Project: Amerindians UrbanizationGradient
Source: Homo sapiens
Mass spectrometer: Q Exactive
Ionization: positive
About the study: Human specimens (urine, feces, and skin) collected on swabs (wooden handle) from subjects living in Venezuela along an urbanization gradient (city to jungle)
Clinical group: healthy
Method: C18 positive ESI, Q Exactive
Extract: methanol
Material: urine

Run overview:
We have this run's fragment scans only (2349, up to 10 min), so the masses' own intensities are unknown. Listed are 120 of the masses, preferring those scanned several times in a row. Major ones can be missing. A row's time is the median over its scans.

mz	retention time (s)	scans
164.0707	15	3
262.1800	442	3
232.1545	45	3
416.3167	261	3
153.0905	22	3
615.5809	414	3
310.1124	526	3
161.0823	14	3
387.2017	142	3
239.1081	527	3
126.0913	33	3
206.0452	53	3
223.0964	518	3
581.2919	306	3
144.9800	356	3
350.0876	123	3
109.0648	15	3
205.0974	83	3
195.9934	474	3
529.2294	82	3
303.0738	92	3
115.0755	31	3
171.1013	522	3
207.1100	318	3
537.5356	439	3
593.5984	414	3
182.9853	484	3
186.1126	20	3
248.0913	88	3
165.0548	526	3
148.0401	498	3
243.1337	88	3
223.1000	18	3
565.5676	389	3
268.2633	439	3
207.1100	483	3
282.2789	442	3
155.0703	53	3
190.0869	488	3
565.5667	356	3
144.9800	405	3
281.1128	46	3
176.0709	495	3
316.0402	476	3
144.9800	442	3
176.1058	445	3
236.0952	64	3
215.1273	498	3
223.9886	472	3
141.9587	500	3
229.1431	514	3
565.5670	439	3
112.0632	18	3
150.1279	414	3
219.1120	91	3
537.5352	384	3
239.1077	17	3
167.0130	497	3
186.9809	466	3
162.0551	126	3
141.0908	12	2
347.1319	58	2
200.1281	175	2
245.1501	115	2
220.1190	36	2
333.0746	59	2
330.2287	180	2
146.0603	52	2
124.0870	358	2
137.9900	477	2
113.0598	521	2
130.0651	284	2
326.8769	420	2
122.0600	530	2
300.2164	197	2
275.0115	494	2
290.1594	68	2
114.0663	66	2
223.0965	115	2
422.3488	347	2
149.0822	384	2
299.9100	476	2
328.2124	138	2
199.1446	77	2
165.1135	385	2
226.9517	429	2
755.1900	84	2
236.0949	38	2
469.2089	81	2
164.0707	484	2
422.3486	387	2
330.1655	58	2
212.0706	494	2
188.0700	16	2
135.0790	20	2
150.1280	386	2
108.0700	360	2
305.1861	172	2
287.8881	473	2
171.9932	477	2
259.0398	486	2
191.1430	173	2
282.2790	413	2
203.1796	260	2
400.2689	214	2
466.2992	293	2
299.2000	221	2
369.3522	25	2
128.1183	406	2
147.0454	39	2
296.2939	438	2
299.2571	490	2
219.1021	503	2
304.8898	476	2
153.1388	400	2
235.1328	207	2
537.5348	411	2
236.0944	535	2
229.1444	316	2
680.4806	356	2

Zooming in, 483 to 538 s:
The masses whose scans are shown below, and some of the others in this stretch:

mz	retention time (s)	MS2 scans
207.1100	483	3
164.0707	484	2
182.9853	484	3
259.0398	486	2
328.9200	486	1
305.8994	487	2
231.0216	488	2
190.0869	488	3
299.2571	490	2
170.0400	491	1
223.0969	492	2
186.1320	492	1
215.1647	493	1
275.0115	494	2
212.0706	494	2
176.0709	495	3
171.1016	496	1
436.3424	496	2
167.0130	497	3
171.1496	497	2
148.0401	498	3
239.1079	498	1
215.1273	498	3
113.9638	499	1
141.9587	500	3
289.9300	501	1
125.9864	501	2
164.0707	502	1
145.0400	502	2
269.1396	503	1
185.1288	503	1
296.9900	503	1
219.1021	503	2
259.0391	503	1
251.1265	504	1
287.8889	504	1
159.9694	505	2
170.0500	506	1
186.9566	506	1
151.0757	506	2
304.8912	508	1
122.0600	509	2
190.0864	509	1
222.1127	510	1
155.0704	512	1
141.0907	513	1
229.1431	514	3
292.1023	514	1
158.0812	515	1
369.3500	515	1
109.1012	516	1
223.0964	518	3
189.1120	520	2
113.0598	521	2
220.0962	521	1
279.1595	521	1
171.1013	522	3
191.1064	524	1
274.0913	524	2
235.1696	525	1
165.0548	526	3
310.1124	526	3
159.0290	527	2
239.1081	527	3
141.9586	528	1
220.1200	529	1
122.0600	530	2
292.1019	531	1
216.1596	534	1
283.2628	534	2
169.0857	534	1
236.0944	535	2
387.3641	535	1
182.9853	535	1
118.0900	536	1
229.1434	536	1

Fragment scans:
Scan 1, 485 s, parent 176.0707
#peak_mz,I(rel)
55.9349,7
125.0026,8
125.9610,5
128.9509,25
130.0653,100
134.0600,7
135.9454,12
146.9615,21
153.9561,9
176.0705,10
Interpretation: Indole-3-acetic acid, O=C(O)Cc1c[nH]c2ccccc12; C10H9NO2, [M+H]+. No standard was run.
Peak formulas, by exact mass:
- 176.0705 C10H10NO2+ (precursor)
- 134.0600 C8H8NO+ loss of C2H2O
- 130.0653 C9H8N+ indolylmethyl (quinolinium)
Candidates for C10H9NO2 [M+H]+, with the chance of each:
- 90% Indole-3-acetic acid, O=C(O)Cc1c[nH]c2ccccc12
- 10% other

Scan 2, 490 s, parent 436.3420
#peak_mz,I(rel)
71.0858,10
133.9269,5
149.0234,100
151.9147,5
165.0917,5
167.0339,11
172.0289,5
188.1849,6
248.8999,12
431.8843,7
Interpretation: C26H46NO4+; most likely C26H42O4 as [M+NH4]+. No structure assigned.
Peak formulas, by exact mass:
- 167.0339 C8H7O4+
- 165.0917 C10H13O2+
- 149.0234 C8H5O3+
- 71.0858 C5H11+
Candidates for C26H42O4 [M+NH4]+, with the chance of each:
- 11% Dinonyl phthalate, CCCCCCCCCOC(=O)c1ccccc1C(=O)OCCCCCCCCC
- 5% Octyl decyl phthalate, CCCCCCCCCCOC(=O)c1ccccc1C(=O)OCCCCCCCC
- 4% 1-O-heptyl 2-O-undecyl benzene-1,2-dicarboxylate, CCCCCCCCCCCOC(=O)c1ccccc1C(=O)OCCCCCCC
- 3% bis(2-ethylheptyl) benzene-1,2-dicarboxylate, CCCCCC(CC)COC(=O)c1ccccc1C(=O)OCC(CC)CCCCC
- 77% other

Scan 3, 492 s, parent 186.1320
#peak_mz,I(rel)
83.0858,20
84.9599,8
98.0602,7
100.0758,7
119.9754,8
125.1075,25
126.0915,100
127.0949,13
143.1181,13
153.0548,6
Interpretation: Tentative composition C9H17N2O2+. What was isolated is the M+1 isotope of that ion.

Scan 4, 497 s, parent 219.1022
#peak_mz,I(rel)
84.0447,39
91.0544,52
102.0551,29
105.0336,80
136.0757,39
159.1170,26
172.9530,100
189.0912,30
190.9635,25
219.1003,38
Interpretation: Tentative composition C13H15O3+. The call may need more than this one scan.

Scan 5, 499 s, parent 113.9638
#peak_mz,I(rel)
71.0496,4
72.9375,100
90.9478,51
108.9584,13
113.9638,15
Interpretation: Reads as iron adduct ion (FeC2H4NO+).

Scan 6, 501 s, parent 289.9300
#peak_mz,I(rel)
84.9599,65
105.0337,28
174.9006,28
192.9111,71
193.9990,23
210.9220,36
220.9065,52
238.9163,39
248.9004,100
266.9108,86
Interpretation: Reads as inorganic or metal-containing ion.

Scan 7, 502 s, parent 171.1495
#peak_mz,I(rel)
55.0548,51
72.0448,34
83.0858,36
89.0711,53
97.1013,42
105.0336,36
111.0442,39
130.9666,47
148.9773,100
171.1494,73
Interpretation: Ion formula C9H19N2O+; adduct and structure open. A better scan would help confirm this.

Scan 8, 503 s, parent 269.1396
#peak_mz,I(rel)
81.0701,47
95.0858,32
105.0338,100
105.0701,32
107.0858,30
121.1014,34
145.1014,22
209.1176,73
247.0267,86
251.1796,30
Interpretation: Tentative composition C14H21O5+. Another ion of the same compound would help confirm this.
Peak formulas, by exact mass:
- 209.1176 C12H17O3+ loss of C2H4O2
- 145.1014 C11H13+
- 121.1014 C9H13+
- 107.0858 C8H11+
- 105.0701 C8H9+
- 105.0338 C7H5O+
- 95.0858 C7H11+
- 81.0701 C6H9+

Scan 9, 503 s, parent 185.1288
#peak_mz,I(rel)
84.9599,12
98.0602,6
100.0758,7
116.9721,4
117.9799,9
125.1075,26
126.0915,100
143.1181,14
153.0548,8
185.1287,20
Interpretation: C9H17N2O2+; most likely C9H16N2O2 as [M+H]+. No structure assigned.
Peak formulas, by exact mass:
- 185.1287 C9H17N2O2+ (precursor)
- 143.1181 C7H15N2O+ loss of C2H2O
- 126.0915 C7H12NO+ loss of C2H5NO
- 125.1075 C7H13N2+ loss of C2H4O2
- 100.0758 C5H10NO+ loss of C4H7NO
- 98.0602 C5H8NO+ loss of C4H9NO
Candidates for C9H16N2O2 [M+H]+, with the chance of each:
- 51% N-[3-(2-oxopyrrolidin-1-yl)propyl]acetamide, CC(=O)NCCCN1CCCC1=O
- 49% other

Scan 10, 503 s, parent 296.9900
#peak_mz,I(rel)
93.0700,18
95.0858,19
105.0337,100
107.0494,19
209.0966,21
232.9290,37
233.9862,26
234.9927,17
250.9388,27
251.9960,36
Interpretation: Low-mass fragments fit 95.0858 C7H11+, 93.0700 C7H9+.

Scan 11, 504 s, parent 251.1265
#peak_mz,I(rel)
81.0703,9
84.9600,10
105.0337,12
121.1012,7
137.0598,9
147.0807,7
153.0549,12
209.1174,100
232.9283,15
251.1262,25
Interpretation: C14H19O4+; most likely C14H18O4 as [M+H]+. No structure assigned. A better scan would help confirm this.
Peak formulas, by exact mass:
- 251.1262 C14H19O4+ (precursor)
- 209.1174 C12H17O3+ loss of C2H2O
- 153.0549 C8H9O3+ loss of C6H10O
- 147.0807 C10H11O+
- 137.0598 C8H9O2+
- 121.1012 C9H13+
- 105.0337 C7H5O+
- 81.0703 C6H9+

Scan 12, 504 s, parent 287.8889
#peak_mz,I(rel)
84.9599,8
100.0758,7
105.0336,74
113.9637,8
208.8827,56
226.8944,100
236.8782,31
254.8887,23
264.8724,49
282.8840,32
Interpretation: Reads as inorganic or metal-containing ion.

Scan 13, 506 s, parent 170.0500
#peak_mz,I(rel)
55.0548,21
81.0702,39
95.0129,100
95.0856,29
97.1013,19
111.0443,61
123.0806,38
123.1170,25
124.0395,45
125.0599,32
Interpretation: Low-mass fragments fit 123.0806 C8H11O+, 95.0856 C7H11+, 81.0702 C6H9+, 55.0548 C4H7+.

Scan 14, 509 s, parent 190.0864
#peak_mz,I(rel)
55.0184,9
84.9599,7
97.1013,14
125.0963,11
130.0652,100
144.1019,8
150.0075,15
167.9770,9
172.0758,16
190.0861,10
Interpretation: C11H12NO2+; most likely C11H11NO2 as [M+H]+. No structure assigned.
Peak formulas, by exact mass:
- 190.0861 C11H12NO2+ (precursor)
- 172.0758 C11H10NO+ loss of H2O
- 130.0652 C9H8N+ loss of C2H4O2
- 55.0184 C3H3O+
Candidates for C11H11NO2 [M+H]+, with the chance of each:
- 35% Indole-3-propionic acid, O=C(O)CCc1c[nH]c2ccccc12
- 65% other

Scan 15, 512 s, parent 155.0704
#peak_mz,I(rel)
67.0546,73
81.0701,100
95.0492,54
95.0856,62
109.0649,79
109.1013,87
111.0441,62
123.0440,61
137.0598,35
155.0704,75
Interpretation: Ion formula C8H11O3+; adduct and structure open.
Peak formulas, by exact mass:
- 155.0704 C8H11O3+ (precursor)
- 137.0598 C8H9O2+ loss of H2O
- 123.0440 C7H7O2+ loss of CH4O
- 111.0441 C6H7O2+ loss of C2H4O
- 109.0649 C7H9O+ loss of CH2O2
- 95.0492 C6H7O+ loss of C2H4O2
- 81.0701 C6H9+ loss of C2H2O3
- 67.0546 C5H7+ loss of C3H4O3

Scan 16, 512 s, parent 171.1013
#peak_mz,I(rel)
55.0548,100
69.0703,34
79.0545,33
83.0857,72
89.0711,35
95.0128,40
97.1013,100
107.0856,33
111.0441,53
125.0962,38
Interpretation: Ion formula C9H15O3+; adduct and structure open.
Peak formulas, by exact mass:
- 125.0962 C8H13O+ loss of CH2O2
- 111.0441 C6H7O2+ loss of C3H8O
- 107.0856 C8H11+ loss of CH2O2 + H2O
- 97.1013 C7H13+ loss of C2H2O3
- 83.0857 C6H11+ loss of C3H4O3
- 79.0545 C6H7+ loss of C3H8O3
- 69.0703 C5H9+
- 55.0548 C4H7+

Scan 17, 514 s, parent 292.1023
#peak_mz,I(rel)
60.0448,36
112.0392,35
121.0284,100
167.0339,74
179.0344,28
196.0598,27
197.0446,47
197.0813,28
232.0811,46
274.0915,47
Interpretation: Ion formula C11H18NO8+; adduct and structure open. Likely class: Organooxygen compounds.
Peak formulas, by exact mass:
- 274.0915 C11H16NO7+ loss of H2O
- 232.0811 C9H14NO6+ loss of C2H4O2
- 197.0813 C10H13O4+ loss of CH5NO4
- 197.0446 C9H9O5+
- 196.0598 C9H10NO4+
- 179.0344 C9H7O4+
- 167.0339 C8H7O4+
- 121.0284 C7H5O2+
- 112.0392 C5H6NO2+
- 60.0448 C2H6NO+

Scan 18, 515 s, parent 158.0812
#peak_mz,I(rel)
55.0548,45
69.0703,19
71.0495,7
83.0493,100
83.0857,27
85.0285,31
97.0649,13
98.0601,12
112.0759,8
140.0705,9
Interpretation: C7H12NO3+; most likely C7H11NO3 as [M+H]+. No structure assigned.
Peak formulas, by exact mass:
- 140.0705 C7H10NO2+ loss of H2O
- 112.0759 C6H10NO+ loss of CH2O2
- 98.0601 C5H8NO+ loss of C2H4O2
- 97.0649 C6H9O+ loss of CH3NO2
- 85.0285 C4H5O2+ loss of C3H7NO
- 83.0857 C6H11+ loss of CHNO3
- 83.0493 C5H7O+ loss of C2H5NO2
- 71.0495 C4H7O+ loss of C3H5NO2
- 69.0703 C5H9+ loss of C2H3NO3
- 55.0548 C4H7+

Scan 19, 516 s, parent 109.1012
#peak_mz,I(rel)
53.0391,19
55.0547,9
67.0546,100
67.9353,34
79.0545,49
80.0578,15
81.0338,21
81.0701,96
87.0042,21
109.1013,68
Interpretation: Ion formula C8H13+; adduct and structure open.
Peak formulas, by exact mass:
- 109.1013 C8H13+ (precursor)
- 81.0701 C6H9+ loss of C2H4
- 79.0545 C6H7+ loss of C2H6
- 67.0546 C5H7+ loss of C3H6
- 55.0547 C4H7+ loss of C4H6
- 53.0391 C4H5+ loss of C4H8

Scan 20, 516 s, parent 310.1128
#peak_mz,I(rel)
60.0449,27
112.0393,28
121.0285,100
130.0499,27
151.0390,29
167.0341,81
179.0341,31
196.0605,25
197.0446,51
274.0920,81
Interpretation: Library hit: N-acetylneuraminate; C11H19NO9; [M+H]+; CC(O)=NC1C(O)CC(O)(C(=O)O)OC1C(O)C(O)CO. The isomer Aceneuramic acid (CC(=O)NC(C(O)CC(=O)C(=O)O)C(O)C(O)C(O)CO) fits about as well.
Peak formulas, by exact mass:
- 274.0920 C11H16NO7+ loss of 2 H2O
- 197.0446 C9H9O5+
- 196.0605 C9H10NO4+
- 179.0341 C9H7O4+
- 167.0341 C8H7O4+
- 151.0390 C8H7O3+
- 130.0499 C5H8NO3+
- 121.0285 C7H5O2+
- 112.0393 C5H6NO2+
- 60.0449 C2H6NO+

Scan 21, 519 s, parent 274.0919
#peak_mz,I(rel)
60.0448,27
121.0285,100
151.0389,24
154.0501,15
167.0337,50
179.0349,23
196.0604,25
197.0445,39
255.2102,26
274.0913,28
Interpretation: Elutes with scan 20, and the two masses fit one molecule, C11H19NO9, as [M+H]+ there and [M+H-2H2O]+ here. So this ion is probably C11H16NO7+.
Peak formulas, by exact mass:
- 274.0913 C11H16NO7+ (precursor)
- 197.0445 C9H9O5+ loss of C2H7NO2
- 196.0604 C9H10NO4+ loss of C2H6O3
- 179.0349 C9H7O4+
- 167.0337 C8H7O4+
- 154.0501 C7H8NO3+
- 151.0389 C8H7O3+
- 121.0285 C7H5O2+
- 60.0448 C2H6NO+

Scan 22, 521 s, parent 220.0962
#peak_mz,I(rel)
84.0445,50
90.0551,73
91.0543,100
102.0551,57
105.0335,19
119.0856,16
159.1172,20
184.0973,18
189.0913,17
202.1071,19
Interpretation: Tentative composition C12H14NO3+.
Peak formulas, by exact mass:
- 119.0856 C9H11+
- 105.0335 C7H5O+
- 102.0551 C4H8NO2+
- 91.0543 C7H7+
- 90.0551 C3H8NO2+
- 84.0445 C4H6NO+

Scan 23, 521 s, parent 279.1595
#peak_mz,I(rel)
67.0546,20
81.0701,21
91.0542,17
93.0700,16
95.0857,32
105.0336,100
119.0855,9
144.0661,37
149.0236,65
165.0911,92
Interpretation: C16H23O4+; most likely C16H22O4 as [M+H]+. No structure assigned.
Peak formulas, by exact mass:
- 165.0911 C10H13O2+
- 149.0236 C8H5O3+
- 119.0855 C9H11+
- 105.0336 C7H5O+
- 95.0857 C7H11+
- 93.0700 C7H9+
- 91.0542 C7H7+
- 81.0701 C6H9+
- 67.0546 C5H7+
Candidates for C16H22O4 [M+H]+, with the chance of each:
- 12% alpha-Cehc, Cc1c(C)c2c(c(C)c1O)CCC(C)(CCC(=O)O)O2
- 12% alpha-tocopheronolactone, Cc1c(C)c(O)c(CCC2(C)CCC(=O)O2)c(C)c1O
- 76% other

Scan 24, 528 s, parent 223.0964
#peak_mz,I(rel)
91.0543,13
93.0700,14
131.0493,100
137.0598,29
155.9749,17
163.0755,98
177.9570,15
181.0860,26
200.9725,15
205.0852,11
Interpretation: Ion formula C12H15O4+; adduct and structure open. May be an in-source fragment.
Peak formulas, by exact mass:
- 205.0852 C12H13O3+ loss of H2O
- 181.0860 C10H13O3+ loss of C2H2O
- 163.0755 C10H11O2+ loss of C2H4O2
- 137.0598 C8H9O2+ loss of C4H6O2
- 131.0493 C9H7O+ loss of C3H8O3
- 93.0700 C7H9+
- 91.0543 C7H7+

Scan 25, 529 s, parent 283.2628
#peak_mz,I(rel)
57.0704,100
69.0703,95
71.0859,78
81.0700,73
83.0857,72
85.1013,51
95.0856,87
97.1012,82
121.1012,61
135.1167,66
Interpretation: C18H35O2+; most likely C18H34O2 as [M+H]+. No structure assigned.
Peak formulas, by exact mass:
- 135.1167 C10H15+
- 121.1012 C9H13+
- 97.1012 C7H13+
- 95.0856 C7H11+
- 85.1013 C6H13+
- 83.0857 C6H11+
- 81.0700 C6H9+
- 71.0859 C5H11+
- 69.0703 C5H9+
- 57.0704 C4H9+

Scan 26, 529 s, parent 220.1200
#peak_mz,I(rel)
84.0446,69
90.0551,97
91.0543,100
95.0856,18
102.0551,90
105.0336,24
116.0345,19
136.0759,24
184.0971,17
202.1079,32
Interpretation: Ion formula C9H18NO5+; adduct and structure open.
Peak formulas, by exact mass:
- 202.1079 C9H16NO4+ loss of H2O
- 184.0971 C9H14NO3+ loss of 2 H2O
- 136.0759 C8H10NO+
- 116.0345 C4H6NO3+
- 105.0336 C7H5O+
- 102.0551 C4H8NO2+
- 95.0856 C7H11+
- 91.0543 C7H7+
- 90.0551 C3H8NO2+
- 84.0446 C4H6NO+

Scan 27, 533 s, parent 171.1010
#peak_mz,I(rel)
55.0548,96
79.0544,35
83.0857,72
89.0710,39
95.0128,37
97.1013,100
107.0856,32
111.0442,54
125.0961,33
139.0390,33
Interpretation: Ion formula C9H15O3+; adduct and structure open.
Peak formulas, by exact mass:
- 125.0961 C8H13O+ loss of CH2O2
- 111.0442 C6H7O2+ loss of C3H8O
- 107.0856 C8H11+ loss of CH2O2 + H2O
- 97.1013 C7H13+ loss of C2H2O3
- 83.0857 C6H11+ loss of C3H4O3
- 79.0544 C6H7+ loss of C3H8O3
- 55.0548 C4H7+

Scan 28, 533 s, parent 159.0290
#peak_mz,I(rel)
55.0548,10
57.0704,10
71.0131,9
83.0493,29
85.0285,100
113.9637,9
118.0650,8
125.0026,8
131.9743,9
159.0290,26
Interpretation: Ion formula C6H7O5+; adduct and structure open. May be an in-source fragment.
Peak formulas, by exact mass:
- 159.0290 C6H7O5+ (precursor)
- 85.0285 C4H5O2+ loss of C2H2O3
- 71.0131 C3H3O2+ loss of C3H4O3

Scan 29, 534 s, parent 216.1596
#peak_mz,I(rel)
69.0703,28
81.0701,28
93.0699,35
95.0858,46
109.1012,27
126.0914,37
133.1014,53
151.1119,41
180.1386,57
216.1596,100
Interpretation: Ion formula C11H22NO3+; adduct and structure open.
Peak formulas, by exact mass:
- 216.1596 C11H22NO3+ (precursor)
- 180.1386 C11H18NO+ loss of 2 H2O
- 151.1119 C10H15O+
- 133.1014 C10H13+
- 109.1012 C8H13+
- 95.0858 C7H11+
- 93.0699 C7H9+
- 81.0701 C6H9+
- 69.0703 C5H9+

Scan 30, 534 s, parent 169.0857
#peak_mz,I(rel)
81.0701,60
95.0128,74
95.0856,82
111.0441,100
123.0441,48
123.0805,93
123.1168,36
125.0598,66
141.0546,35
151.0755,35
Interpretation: Formula C9H12O3 ([M+H]+), rings plus double bonds: 4. No structure assigned.
Peak formulas, by exact mass:
- 151.0755 C9H11O2+ loss of H2O
- 141.0546 C7H9O3+ loss of C2H4
- 125.0598 C7H9O2+ loss of C2H4O
- 123.0805 C8H11O+ loss of CH2O2
- 123.0441 C7H7O2+ loss of C2H6O
- 111.0441 C6H7O2+ loss of C3H6O
- 95.0856 C7H11+ loss of C2H2O3
- 95.0128 C5H3O2+ loss of C4H10O
- 81.0701 C6H9+ loss of C3H4O3

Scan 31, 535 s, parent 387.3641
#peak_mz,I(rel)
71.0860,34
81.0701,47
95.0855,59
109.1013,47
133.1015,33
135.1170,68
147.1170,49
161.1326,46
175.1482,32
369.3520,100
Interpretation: C27H47O+; most likely C27H46O as [M+H]+. No structure assigned.
Peak formulas, by exact mass:
- 369.3520 C27H45+ loss of H2O
- 175.1482 C13H19+
- 161.1326 C12H17+
- 147.1170 C11H15+
- 135.1170 C10H15+
- 133.1015 C10H13+
- 109.1013 C8H13+
- 95.0855 C7H11+
- 81.0701 C6H9+
- 71.0860 C5H11+
Candidates for C27H46O [M+H]+, with the chance of each:
- 15% Cholestan-3-One, CC(C)CCCC(C)C1CCC2C3CCC4CC(=O)CCC4(C)C3CCC12C
- 5% CC(C)CCCC(C)C1CCC2C3CCC4CC(O)CCC45CC35CCC12C
- 80% other

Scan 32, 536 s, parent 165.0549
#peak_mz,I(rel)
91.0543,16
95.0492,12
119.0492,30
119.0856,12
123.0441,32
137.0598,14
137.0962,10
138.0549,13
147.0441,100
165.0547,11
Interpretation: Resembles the [M+H-H2O]+ spectrum of 3,4-dihydroxyphenylglycol (OCC(O)c1ccc(O)c(O)c1, m/z 153.0546); the precursor differs by +C. That gives C9H9O3+. Treat the relationship as a lead only.
Peak formulas, by exact mass:
- 165.0547 C9H9O3+ (precursor)
- 147.0441 C9H7O2+ loss of H2O
- 137.0598 C8H9O2+ loss of CO
- 123.0441 C7H7O2+ loss of C2H2O
- 119.0492 C8H7O+ loss of CH2O2
- 95.0492 C6H7O+ loss of C3H2O2
- 91.0543 C7H7+ loss of C2H2O3

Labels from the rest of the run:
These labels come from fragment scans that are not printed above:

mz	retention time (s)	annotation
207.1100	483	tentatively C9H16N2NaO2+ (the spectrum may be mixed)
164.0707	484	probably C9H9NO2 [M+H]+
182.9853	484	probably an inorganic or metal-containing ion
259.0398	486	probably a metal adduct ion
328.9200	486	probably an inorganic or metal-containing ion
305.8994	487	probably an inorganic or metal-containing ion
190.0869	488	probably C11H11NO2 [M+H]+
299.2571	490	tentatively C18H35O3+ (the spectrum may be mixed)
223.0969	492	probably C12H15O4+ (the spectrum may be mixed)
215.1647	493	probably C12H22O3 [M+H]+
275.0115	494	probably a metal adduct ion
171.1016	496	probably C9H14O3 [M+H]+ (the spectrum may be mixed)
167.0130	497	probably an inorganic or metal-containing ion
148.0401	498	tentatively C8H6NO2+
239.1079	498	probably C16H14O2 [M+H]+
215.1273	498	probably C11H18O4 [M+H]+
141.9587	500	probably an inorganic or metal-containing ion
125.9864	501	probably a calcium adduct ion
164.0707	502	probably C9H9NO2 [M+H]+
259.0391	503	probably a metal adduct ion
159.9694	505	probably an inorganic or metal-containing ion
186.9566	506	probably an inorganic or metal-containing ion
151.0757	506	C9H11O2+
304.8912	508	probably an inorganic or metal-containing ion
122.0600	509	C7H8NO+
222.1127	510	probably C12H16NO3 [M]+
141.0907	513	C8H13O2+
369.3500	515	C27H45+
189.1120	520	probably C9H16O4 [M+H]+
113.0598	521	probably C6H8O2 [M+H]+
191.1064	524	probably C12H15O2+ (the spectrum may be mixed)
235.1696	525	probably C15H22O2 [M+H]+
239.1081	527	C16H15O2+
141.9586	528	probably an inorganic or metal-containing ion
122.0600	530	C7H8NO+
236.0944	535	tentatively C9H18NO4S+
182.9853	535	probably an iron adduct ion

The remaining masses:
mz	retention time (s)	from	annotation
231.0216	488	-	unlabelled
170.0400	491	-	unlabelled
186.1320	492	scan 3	perhaps an isotope peak of C9H17N2O2+
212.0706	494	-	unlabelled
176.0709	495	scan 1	Indole-3-acetic acid, C10H9NO2 [M+H]+
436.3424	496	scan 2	probably C26H42O4 [M+NH4]+
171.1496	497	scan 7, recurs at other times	probably C9H19N2O+ (perhaps background, or a peak's tail)
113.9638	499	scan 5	probably an iron adduct ion
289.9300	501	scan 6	probably an inorganic or metal-containing ion
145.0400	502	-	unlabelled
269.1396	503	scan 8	tentatively C14H21O5+
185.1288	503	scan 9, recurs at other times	probably C9H16N2O2 [M+H]+ (perhaps background, or a peak's tail)
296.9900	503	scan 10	unlabelled
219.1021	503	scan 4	tentatively C13H15O3+
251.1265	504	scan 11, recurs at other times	probably C14H18O4 [M+H]+ (perhaps background, or a peak's tail)
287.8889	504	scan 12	probably an inorganic or metal-containing ion
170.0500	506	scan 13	unlabelled
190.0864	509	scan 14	probably C11H11NO2 [M+H]+
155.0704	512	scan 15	C8H11O3+
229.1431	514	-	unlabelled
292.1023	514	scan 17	C11H18NO8+
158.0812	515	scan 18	probably C7H11NO3 [M+H]+
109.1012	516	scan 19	C8H13+
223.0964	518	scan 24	C12H15O4+
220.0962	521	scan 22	tentatively C12H14NO3+
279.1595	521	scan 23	probably C16H22O4 [M+H]+
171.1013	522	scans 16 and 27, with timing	probably [M+H-H2O]+ of the molecule that gives 189.1120 (C9H16O4)
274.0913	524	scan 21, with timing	probably [M+H-2H2O]+ of the molecule that gives 310.1124 (putatively N-acetylneuraminate or an isomer)
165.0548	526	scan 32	C9H9O3+
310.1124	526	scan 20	putatively N-acetylneuraminate or an isomer, C11H19NO9 [M+H]+
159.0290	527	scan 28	probably C6H7O5+
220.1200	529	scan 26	C9H18NO5+
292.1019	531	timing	probably [M+H-H2O]+ of the molecule that gives 310.1124 (putatively N-acetylneuraminate or an isomer)
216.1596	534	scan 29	C11H22NO3+
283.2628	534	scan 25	probably C18H34O2 [M+H]+
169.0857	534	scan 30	probably C9H12O3 [M+H]+
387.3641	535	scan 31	probably C27H46O [M+H]+
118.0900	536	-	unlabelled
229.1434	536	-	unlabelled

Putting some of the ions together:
- At 520 s, 2 masses probably come from one molecule, C9H16O4: 189.1120 [M+H]+ and 171.1013 [M+H-H2O]+.
- At 526 s, 3 masses probably come from one molecule, putatively N-acetylneuraminate or an isomer (C11H19NO9): 310.1124 [M+H]+, 292.1019 [M+H-H2O]+ and 274.0913 [M+H-2H2O]+.